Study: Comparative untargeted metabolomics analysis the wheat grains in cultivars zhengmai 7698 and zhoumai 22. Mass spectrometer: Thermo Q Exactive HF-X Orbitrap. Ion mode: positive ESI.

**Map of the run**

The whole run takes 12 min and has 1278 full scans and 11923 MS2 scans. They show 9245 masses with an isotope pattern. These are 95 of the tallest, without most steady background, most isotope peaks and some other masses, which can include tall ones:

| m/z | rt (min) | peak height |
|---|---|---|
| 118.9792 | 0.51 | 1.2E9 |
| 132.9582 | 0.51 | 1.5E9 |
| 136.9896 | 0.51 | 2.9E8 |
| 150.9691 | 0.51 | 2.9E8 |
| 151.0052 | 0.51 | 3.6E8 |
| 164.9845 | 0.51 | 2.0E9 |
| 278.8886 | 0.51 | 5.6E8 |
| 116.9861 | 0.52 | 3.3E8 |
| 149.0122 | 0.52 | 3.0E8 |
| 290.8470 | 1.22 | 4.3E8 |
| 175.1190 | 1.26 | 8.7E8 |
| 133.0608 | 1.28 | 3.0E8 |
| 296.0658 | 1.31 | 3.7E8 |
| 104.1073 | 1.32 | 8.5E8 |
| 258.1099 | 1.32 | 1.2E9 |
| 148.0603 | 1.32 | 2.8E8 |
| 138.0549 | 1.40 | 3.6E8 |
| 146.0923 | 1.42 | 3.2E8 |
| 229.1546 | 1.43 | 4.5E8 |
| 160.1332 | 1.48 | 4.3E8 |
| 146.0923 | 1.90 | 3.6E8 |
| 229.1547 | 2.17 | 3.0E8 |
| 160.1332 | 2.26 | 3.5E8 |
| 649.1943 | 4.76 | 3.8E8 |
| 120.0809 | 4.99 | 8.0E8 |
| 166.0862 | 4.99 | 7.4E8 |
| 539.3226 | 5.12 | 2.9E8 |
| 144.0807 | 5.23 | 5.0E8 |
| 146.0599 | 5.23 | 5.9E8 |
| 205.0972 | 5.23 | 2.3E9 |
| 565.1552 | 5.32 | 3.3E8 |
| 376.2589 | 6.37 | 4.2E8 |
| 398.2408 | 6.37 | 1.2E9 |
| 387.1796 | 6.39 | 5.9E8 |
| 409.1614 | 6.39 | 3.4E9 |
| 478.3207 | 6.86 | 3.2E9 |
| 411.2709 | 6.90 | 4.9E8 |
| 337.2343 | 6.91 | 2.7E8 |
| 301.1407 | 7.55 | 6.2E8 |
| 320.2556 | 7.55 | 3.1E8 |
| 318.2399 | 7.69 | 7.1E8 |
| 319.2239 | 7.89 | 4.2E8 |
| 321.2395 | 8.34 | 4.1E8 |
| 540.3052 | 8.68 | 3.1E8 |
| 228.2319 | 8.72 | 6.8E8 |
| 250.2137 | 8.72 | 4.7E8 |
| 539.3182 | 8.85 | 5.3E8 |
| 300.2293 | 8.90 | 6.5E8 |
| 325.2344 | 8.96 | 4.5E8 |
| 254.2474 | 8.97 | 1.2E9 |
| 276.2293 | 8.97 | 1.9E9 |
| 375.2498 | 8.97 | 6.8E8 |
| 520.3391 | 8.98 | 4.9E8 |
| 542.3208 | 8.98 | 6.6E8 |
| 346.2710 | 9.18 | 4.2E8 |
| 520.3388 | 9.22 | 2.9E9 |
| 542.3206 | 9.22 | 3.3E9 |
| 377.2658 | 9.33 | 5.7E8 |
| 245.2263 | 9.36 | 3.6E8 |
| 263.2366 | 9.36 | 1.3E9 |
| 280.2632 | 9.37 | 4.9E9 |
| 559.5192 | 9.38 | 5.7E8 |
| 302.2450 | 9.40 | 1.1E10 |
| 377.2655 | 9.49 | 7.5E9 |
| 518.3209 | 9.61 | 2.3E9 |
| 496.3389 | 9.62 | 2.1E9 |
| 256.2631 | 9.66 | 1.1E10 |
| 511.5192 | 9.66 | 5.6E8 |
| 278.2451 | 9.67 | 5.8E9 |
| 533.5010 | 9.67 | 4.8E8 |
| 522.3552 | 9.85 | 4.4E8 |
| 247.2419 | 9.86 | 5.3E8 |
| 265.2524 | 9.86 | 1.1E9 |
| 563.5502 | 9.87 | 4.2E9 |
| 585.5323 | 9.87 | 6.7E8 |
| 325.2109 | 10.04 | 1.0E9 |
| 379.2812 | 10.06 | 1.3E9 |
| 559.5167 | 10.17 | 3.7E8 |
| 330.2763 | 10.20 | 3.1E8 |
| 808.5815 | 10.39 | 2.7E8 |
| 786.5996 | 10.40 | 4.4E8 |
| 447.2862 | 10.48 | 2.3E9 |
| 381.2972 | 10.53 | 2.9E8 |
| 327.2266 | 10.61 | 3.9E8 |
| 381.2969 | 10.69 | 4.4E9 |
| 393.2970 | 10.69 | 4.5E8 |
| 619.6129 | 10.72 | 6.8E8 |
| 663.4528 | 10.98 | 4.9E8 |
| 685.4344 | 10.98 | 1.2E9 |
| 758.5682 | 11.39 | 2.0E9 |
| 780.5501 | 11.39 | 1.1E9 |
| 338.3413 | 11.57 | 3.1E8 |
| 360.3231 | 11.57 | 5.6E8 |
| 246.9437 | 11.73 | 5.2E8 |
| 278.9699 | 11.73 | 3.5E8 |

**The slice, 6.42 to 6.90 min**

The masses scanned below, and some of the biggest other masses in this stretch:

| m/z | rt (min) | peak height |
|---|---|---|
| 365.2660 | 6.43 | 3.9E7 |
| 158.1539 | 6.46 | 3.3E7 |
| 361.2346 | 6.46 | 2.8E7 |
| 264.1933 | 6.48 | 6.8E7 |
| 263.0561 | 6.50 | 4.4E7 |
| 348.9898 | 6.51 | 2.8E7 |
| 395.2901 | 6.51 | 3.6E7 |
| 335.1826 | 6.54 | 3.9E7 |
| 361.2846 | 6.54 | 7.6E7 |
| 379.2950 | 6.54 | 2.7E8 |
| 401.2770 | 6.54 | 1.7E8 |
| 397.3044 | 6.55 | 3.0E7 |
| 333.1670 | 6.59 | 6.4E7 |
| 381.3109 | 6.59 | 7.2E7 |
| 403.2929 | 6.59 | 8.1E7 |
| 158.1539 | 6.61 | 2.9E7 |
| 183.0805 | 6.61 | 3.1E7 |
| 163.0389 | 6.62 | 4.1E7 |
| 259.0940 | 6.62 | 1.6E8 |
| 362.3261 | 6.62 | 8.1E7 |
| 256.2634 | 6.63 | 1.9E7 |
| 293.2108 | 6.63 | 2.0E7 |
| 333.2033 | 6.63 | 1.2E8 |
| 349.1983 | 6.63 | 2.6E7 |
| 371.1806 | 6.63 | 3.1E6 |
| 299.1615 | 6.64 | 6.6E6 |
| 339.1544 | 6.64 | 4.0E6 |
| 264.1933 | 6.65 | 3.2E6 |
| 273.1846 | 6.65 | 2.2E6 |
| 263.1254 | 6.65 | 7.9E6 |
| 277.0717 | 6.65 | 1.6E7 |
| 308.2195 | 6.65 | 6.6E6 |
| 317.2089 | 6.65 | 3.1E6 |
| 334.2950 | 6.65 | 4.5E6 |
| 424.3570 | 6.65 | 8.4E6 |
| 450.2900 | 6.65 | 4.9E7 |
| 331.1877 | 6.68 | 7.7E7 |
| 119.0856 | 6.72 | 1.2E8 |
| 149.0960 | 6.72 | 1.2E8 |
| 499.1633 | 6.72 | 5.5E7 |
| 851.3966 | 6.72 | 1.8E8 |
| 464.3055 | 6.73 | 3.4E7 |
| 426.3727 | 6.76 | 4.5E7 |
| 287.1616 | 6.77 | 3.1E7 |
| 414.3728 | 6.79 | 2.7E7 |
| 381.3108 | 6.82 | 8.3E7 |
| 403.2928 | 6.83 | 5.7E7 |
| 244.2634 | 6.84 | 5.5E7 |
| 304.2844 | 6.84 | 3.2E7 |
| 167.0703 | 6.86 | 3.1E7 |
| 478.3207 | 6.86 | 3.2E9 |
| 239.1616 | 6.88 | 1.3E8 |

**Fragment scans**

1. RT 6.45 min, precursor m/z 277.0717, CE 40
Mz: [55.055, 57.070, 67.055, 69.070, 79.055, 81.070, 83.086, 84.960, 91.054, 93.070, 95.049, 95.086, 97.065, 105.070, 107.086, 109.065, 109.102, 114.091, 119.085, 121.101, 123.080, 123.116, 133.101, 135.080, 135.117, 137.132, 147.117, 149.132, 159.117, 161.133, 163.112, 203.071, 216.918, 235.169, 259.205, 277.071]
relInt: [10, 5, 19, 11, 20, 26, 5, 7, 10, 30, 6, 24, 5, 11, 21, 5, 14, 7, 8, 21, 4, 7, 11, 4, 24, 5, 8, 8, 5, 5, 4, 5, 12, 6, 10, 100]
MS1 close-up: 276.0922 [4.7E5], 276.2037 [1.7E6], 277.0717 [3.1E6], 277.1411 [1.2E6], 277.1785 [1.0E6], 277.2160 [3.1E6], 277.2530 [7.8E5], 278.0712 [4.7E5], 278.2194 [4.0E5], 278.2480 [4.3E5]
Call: Ion formula probably C14H13O6+. The call may need more than this one scan. The spectrum may be mixed.

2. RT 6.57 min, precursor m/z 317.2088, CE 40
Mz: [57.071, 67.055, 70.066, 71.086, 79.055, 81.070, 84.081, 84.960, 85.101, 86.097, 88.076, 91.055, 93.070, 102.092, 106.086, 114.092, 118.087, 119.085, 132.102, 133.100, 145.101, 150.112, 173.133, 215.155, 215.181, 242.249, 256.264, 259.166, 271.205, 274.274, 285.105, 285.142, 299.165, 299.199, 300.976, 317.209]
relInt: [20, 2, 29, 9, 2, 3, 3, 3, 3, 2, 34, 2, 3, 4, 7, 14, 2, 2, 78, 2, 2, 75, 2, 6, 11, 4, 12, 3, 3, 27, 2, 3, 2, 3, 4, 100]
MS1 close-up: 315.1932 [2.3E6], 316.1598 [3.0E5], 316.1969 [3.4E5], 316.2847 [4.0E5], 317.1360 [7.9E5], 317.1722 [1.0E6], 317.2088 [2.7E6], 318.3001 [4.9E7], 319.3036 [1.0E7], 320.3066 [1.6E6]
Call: Small ions: 150.112 C6H16NO3+, 114.092 C6H12NO+, 106.086 C4H12NO2+, 88.076 C4H10NO+, 71.086 C5H11+, 70.066 C4H8N+, 57.071 C4H9+. Commonly read as 70.066 (proline immonium), though other structures fit.

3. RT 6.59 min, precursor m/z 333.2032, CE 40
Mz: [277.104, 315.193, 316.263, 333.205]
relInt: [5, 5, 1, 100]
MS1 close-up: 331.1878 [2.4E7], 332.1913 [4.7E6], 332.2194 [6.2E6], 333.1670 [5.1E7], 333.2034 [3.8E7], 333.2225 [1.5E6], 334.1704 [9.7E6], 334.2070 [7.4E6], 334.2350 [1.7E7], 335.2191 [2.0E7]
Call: Ion formula probably C18H30NaO4+. The spectrum may be mixed.

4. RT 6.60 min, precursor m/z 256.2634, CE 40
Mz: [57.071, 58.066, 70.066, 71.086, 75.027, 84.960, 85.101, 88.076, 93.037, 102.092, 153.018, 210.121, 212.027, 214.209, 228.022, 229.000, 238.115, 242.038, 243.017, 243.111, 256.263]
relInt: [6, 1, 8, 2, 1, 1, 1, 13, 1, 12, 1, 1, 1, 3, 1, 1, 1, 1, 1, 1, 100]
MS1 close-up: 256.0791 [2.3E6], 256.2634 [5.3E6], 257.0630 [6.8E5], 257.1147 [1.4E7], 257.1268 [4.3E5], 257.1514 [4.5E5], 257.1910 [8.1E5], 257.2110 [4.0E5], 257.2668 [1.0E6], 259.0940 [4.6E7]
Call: Tentatively 4-Dodecylmorpholine, CCCCCCCCCCCCN1CCOCC1 or a related isomer (C16H33NO, [M+H]+). Likely class: Organonitrogen compounds.
Peaks:
57.071: C4H9+
58.066: C3H8N+
70.066: C4H8N+
71.086: C5H11+
85.101: C6H13+
88.076: C4H10NO+
102.092: C5H12NO+
256.263: C16H34NO+ precursor

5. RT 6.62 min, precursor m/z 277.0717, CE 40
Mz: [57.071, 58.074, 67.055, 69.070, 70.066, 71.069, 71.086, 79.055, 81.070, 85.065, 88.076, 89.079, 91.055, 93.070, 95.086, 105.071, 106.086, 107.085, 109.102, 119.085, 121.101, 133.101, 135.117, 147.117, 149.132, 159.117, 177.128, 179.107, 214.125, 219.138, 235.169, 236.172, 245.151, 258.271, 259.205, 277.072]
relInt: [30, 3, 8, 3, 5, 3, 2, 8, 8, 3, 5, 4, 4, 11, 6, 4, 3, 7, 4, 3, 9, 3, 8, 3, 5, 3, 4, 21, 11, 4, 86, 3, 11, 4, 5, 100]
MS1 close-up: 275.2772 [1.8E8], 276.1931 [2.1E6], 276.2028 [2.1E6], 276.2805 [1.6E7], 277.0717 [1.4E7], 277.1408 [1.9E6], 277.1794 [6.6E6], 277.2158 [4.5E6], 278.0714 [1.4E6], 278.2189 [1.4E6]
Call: Ion formula probably C14H13O6+. The call may need more than this one scan. The spectrum may be mixed.

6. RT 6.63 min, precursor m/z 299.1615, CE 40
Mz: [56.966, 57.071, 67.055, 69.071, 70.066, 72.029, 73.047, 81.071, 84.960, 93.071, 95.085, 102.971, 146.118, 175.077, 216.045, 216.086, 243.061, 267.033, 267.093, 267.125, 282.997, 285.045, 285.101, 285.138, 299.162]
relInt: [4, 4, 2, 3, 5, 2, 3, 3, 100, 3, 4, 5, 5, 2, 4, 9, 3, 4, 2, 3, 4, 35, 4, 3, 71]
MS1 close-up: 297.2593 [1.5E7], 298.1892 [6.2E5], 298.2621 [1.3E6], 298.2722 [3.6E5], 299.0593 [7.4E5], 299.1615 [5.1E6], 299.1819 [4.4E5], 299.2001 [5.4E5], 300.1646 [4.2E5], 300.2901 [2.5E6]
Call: Ion formula C17H24NaO3+; adduct and structure open. This ion alone may not settle the call. Some main peaks are unassigned, so the spectrum may be mixed.

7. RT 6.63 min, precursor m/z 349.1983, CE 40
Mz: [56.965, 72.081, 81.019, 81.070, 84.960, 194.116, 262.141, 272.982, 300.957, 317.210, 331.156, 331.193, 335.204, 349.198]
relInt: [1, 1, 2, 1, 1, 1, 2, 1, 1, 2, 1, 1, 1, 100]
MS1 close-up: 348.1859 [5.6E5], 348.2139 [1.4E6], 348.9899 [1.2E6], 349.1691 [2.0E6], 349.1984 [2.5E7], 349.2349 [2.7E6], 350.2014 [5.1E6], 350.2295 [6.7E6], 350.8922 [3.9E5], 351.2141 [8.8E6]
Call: Ion formula probably C18H30NaO5+. This ion alone may not settle the call.

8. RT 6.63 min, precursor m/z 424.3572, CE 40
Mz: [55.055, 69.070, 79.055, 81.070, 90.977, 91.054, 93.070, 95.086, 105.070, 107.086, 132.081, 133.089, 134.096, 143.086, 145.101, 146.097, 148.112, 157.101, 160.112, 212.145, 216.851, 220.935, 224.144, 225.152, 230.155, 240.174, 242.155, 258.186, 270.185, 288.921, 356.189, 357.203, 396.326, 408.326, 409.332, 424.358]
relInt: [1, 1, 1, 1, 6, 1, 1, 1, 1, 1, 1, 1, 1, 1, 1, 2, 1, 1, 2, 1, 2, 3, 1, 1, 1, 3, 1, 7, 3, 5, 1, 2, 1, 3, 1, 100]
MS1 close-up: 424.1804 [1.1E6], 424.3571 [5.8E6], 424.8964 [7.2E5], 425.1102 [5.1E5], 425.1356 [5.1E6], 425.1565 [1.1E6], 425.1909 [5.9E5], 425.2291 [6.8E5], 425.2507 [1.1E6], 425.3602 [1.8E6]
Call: Ion formula probably C29H46NO+. This ion alone may not settle the call.
Peaks:
55.055: C4H7+
69.070: C5H9+
79.055: C6H7+
81.070: C6H9+
91.054: C7H7+
93.070: C7H9+
95.086: C7H11+
105.070: C8H9+
107.086: C8H11+
132.081: C9H10N+
134.096: C9H12N+
143.086: C11H11+
145.101: C11H13+
146.097: C10H12N+
148.112: C10H14N+
157.101: C12H13+
160.112: C11H14N+
212.145: C15H18N+
224.144: C16H18N+
225.152: C16H19N+•
230.155: C15H20NO+
240.174: C17H22N+
242.155: C16H20NO+
258.186: C17H24NO+
270.185: C18H24NO+
396.326: C27H42NO+ (C2H4 lost)
408.326: C28H42NO+ (CH4 lost)
424.358: C29H46NO+ precursor

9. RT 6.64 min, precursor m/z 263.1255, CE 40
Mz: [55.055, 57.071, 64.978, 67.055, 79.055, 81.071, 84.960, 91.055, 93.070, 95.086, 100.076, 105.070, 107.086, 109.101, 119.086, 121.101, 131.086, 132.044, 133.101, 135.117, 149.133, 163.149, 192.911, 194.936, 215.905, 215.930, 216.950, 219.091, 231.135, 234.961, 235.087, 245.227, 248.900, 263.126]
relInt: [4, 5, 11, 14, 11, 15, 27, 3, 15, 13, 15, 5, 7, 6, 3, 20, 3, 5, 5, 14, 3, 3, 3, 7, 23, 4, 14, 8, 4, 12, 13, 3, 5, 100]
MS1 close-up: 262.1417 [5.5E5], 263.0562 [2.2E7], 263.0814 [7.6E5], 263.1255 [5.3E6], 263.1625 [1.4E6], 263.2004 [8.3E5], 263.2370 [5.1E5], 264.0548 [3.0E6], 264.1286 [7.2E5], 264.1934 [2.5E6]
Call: Small ions: 163.149 C12H19+, 149.133 C11H17+, 135.117 C10H15+, 133.101 C10H13+, 121.101 C9H13+, 119.086 C9H11+, 109.101 C8H13+, 107.086 C8H11+, 105.070 C8H9+, 100.076 C5H10NO+, 95.086 C7H11+, 93.070 C7H9+, 91.055 C7H7+, 81.071 C6H9+, 79.055 C6H7+, 67.055 C5H7+, 57.071 C4H9+, 55.055 C4H7+. The spectrum may be mixed.

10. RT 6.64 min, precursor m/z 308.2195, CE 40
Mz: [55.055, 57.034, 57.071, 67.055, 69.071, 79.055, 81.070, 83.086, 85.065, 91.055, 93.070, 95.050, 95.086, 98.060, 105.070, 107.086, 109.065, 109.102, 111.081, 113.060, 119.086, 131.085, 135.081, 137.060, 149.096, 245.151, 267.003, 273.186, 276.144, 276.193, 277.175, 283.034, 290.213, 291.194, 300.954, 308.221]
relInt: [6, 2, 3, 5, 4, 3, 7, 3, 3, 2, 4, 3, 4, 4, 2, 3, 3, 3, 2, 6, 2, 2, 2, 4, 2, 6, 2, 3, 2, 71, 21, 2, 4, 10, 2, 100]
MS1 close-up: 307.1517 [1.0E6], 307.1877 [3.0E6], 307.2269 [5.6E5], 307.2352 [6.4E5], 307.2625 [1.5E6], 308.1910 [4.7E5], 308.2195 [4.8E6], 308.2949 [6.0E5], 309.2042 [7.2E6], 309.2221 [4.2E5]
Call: Ion formula probably C16H31NNaO3+. This ion alone may not settle the call.
Peaks:
55.055: C4H7+
57.071: C4H9+
67.055: C5H7+
69.071: C5H9+
81.070: C6H9+
83.086: C6H11+
85.065: C5H9O+
93.070: C7H9+
95.086: C7H11+
98.060: C5H8NO+
107.086: C8H11+
109.065: C7H9O+
113.060: C6H9O2+
137.060: C8H9O2+
276.193: C15H27NNaO2+ (CH4O lost)
291.194: C16H28NaO3+ (NH3 lost)
308.221: C16H31NNaO3+ precursor

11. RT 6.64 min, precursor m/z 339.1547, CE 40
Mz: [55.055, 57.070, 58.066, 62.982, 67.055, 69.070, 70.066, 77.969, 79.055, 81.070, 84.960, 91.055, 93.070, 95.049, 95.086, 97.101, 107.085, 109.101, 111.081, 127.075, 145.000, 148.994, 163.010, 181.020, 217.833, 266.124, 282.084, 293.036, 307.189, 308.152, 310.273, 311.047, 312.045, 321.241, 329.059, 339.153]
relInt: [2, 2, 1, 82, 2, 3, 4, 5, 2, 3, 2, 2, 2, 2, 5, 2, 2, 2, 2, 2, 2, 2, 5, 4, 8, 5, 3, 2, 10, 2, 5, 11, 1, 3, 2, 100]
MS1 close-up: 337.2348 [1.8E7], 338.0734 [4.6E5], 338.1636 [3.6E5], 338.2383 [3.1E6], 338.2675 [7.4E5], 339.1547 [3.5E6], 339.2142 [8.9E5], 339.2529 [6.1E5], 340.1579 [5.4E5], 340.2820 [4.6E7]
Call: Small ions: 95.086 C7H11+, 70.066 C4H8N+.

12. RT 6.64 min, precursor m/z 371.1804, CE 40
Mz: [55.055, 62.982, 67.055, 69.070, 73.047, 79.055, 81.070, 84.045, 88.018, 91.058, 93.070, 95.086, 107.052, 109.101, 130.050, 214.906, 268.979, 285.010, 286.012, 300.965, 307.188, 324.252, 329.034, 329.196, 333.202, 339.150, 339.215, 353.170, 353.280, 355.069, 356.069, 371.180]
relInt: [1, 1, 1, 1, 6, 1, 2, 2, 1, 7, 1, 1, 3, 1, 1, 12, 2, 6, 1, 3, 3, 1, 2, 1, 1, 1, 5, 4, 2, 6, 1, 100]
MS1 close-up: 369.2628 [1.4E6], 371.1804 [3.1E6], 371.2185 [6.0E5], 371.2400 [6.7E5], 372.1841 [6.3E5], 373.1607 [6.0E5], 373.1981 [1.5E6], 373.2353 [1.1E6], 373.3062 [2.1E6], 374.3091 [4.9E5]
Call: Likely metal adduct ion.

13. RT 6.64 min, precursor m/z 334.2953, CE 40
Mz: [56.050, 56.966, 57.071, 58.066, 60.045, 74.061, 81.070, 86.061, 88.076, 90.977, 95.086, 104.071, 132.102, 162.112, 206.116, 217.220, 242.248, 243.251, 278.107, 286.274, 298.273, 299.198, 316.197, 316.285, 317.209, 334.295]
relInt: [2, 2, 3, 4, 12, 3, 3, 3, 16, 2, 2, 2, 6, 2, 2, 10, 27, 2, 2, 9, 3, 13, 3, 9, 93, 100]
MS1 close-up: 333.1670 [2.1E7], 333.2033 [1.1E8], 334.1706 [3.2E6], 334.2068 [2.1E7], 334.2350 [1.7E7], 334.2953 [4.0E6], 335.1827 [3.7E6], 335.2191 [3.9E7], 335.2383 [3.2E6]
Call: Ion formula probably C18H40NO4+. The spectrum may be mixed.

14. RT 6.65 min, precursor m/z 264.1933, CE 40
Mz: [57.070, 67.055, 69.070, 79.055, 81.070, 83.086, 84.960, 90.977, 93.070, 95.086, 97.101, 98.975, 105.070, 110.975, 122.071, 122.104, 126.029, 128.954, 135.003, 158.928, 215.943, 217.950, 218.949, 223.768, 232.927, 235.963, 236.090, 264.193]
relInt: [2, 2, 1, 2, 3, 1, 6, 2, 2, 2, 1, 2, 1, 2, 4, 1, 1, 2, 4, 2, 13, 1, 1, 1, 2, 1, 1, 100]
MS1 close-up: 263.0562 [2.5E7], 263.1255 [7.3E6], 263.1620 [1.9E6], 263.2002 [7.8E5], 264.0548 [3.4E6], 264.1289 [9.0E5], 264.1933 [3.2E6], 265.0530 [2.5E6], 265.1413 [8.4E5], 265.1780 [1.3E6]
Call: Ion formula C14H27NNaO2+; adduct and structure open. This ion alone may not settle the call. The spectrum may be mixed.

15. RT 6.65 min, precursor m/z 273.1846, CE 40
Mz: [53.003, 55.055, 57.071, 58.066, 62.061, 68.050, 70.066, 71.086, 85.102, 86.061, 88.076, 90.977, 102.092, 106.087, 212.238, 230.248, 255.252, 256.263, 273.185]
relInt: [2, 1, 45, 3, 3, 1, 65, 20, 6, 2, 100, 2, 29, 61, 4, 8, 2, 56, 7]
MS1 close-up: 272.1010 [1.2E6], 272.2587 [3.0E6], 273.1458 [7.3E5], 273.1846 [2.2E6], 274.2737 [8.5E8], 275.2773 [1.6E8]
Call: Small ions: 85.102 C6H13+, 71.086 C5H11+, 70.066 C4H8N+, 57.071 C4H9+. Commonly read as 70.066 (proline immonium), though other structures fit.

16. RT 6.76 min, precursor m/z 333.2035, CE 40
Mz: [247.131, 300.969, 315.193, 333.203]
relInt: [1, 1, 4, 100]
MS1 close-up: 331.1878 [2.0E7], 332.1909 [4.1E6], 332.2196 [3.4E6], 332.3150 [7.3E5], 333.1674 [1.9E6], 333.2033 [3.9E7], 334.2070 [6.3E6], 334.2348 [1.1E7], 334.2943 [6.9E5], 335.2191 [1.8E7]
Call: Ion formula probably C18H30NaO4+.
Peaks:
247.131: C13H20NaO3+ (C5H10O lost)
315.193: C18H28NaO3+ (H2O lost)
333.203: C18H30NaO4+ precursor

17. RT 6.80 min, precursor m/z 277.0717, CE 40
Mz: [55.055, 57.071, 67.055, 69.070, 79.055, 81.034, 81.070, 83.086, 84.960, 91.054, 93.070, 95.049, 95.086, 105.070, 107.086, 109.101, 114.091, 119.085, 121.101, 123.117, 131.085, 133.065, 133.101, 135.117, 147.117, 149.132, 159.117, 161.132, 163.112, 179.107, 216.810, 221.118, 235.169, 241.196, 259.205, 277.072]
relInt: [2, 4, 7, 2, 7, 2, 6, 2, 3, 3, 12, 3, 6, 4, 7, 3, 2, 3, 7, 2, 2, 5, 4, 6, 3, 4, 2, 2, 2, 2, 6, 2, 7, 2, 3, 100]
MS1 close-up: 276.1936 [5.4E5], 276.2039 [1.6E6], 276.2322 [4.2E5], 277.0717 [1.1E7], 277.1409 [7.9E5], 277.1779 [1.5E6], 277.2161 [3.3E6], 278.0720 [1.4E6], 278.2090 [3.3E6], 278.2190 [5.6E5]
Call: Ion formula probably C14H13O6+. The call may need more than this one scan.

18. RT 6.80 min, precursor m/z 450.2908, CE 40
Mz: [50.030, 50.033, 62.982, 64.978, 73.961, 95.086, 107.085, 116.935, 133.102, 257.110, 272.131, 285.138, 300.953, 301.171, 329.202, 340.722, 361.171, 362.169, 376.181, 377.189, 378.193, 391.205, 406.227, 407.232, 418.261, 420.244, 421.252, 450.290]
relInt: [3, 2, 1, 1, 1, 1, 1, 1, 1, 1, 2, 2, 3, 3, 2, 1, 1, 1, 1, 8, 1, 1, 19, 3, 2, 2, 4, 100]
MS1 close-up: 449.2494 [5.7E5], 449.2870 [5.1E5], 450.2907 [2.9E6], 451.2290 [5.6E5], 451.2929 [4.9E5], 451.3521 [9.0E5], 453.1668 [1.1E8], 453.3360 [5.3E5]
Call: Ion formula C31H36N3+; adduct and structure open. Likely class: Benzene and substituted derivatives.
Peaks:
95.086: C7H11+
133.102: C10H13+
285.138: C20H17N2+
301.171: C21H21N2+
329.202: C23H25N2+
406.227: C28H28N3+ (C3H8 lost)
420.244: C29H30N3+ (C2H6 lost)
421.252: C29H31N3+•
450.290: C31H36N3+ precursor

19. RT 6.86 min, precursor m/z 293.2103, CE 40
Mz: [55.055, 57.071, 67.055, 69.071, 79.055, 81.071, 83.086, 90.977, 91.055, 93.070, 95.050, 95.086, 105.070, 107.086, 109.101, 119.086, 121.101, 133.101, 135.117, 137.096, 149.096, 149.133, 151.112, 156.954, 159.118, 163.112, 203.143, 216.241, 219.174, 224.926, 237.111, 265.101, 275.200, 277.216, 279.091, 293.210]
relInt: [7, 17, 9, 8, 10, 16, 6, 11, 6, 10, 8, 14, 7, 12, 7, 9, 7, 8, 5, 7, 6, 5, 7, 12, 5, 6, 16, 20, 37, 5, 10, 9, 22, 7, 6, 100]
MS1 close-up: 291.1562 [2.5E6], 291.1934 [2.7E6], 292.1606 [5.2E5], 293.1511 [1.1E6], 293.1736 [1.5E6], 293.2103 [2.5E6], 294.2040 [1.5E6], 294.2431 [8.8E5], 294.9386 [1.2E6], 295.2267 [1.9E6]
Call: Ion formula C18H29O3+; adduct and structure open.
Peaks:
55.055: C4H7+
57.071: C4H9+
67.055: C5H7+
69.071: C5H9+
79.055: C6H7+
81.071: C6H9+
83.086: C6H11+
91.055: C7H7+
93.070: C7H9+
95.050: C6H7O+
95.086: C7H11+
105.070: C8H9+
107.086: C8H11+
109.101: C8H13+
119.086: C9H11+
121.101: C9H13+
133.101: C10H13+
135.117: C10H15+
137.096: C9H13O+
149.096: C10H13O+
149.133: C11H17+
151.112: C10H15O+
159.118: C12H15+
163.112: C11H15O+
203.143: C14H19O+ (C4H10O2 lost)
219.174: C15H23O+ (C3H6O2 lost)
275.200: C18H27O2+ (H2O lost)
293.210: C18H29O3+ precursor

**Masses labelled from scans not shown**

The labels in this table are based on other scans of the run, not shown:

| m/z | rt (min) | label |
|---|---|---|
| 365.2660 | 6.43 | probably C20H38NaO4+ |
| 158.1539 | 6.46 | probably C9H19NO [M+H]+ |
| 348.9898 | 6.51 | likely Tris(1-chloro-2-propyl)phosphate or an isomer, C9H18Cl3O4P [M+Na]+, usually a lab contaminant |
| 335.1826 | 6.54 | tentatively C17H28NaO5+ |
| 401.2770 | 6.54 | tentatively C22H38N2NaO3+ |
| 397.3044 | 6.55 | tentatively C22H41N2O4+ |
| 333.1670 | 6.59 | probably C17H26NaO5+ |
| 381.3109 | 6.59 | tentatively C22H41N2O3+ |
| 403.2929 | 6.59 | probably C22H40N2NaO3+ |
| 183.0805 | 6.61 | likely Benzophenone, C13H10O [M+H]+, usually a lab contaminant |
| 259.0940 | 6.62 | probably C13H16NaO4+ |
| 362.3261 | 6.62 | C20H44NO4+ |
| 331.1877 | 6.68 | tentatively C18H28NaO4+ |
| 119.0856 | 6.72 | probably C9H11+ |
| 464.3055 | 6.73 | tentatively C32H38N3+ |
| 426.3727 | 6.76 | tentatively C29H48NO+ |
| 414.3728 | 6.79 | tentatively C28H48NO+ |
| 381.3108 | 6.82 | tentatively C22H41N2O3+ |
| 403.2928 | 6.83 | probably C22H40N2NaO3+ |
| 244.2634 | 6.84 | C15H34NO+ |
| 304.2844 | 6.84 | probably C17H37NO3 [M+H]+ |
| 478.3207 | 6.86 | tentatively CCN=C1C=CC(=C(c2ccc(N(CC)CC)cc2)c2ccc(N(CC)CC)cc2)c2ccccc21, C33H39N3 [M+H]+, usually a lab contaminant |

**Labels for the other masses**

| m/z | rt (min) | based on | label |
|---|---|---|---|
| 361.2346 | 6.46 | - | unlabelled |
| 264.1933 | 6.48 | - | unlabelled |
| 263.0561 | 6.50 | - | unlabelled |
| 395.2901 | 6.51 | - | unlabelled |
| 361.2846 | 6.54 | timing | probably [M+H-2H2O]+ of the molecule that gives 397.3044 (tentatively C22H40N2O4) |
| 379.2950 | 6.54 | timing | probably [M+H-H2O]+ of the molecule that gives 397.3044 (tentatively C22H40N2O4) |
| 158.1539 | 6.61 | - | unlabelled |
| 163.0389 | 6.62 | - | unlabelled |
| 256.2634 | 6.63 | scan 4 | tentatively 4-Dodecylmorpholine or an isomer, C16H33NO [M+H]+, usually a lab contaminant |
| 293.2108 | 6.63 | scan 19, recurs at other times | C18H29O3+ (perhaps background, or a peak's tail) |
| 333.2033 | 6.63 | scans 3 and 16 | tentatively C18H30NaO4+ (the spectrum may be mixed) |
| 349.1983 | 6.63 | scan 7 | tentatively C18H30NaO5+ |
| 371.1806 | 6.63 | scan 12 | probably a metal adduct ion |
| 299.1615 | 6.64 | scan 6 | probably C17H24NaO3+ (the spectrum may be mixed) |
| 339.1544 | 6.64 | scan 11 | unlabelled |
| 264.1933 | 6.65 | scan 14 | probably C14H27NNaO2+ (the spectrum may be mixed) |
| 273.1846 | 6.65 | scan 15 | unlabelled |
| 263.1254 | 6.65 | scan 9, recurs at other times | unlabelled (perhaps background, or a peak's tail) |
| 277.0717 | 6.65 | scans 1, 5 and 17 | tentatively C14H13O6+ (the spectrum may be mixed) |
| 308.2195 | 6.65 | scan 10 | tentatively C16H31NNaO3+ |
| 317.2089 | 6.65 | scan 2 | unlabelled |
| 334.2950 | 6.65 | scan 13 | tentatively C18H40NO4+ (the spectrum may be mixed) |
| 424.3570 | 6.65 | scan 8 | tentatively C29H46NO+ |
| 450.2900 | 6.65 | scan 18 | C31H36N3+ |
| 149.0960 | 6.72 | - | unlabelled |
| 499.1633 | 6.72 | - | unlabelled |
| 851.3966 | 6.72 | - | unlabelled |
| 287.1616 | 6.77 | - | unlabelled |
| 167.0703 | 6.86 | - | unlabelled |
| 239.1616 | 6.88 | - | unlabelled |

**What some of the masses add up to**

- At 6.55 min, 3 masses probably come from one molecule, C22H40N2O4: 397.3044 [M+H]+, 379.2950 [M+H-H2O]+ and 361.2846 [M+H-2H2O]+.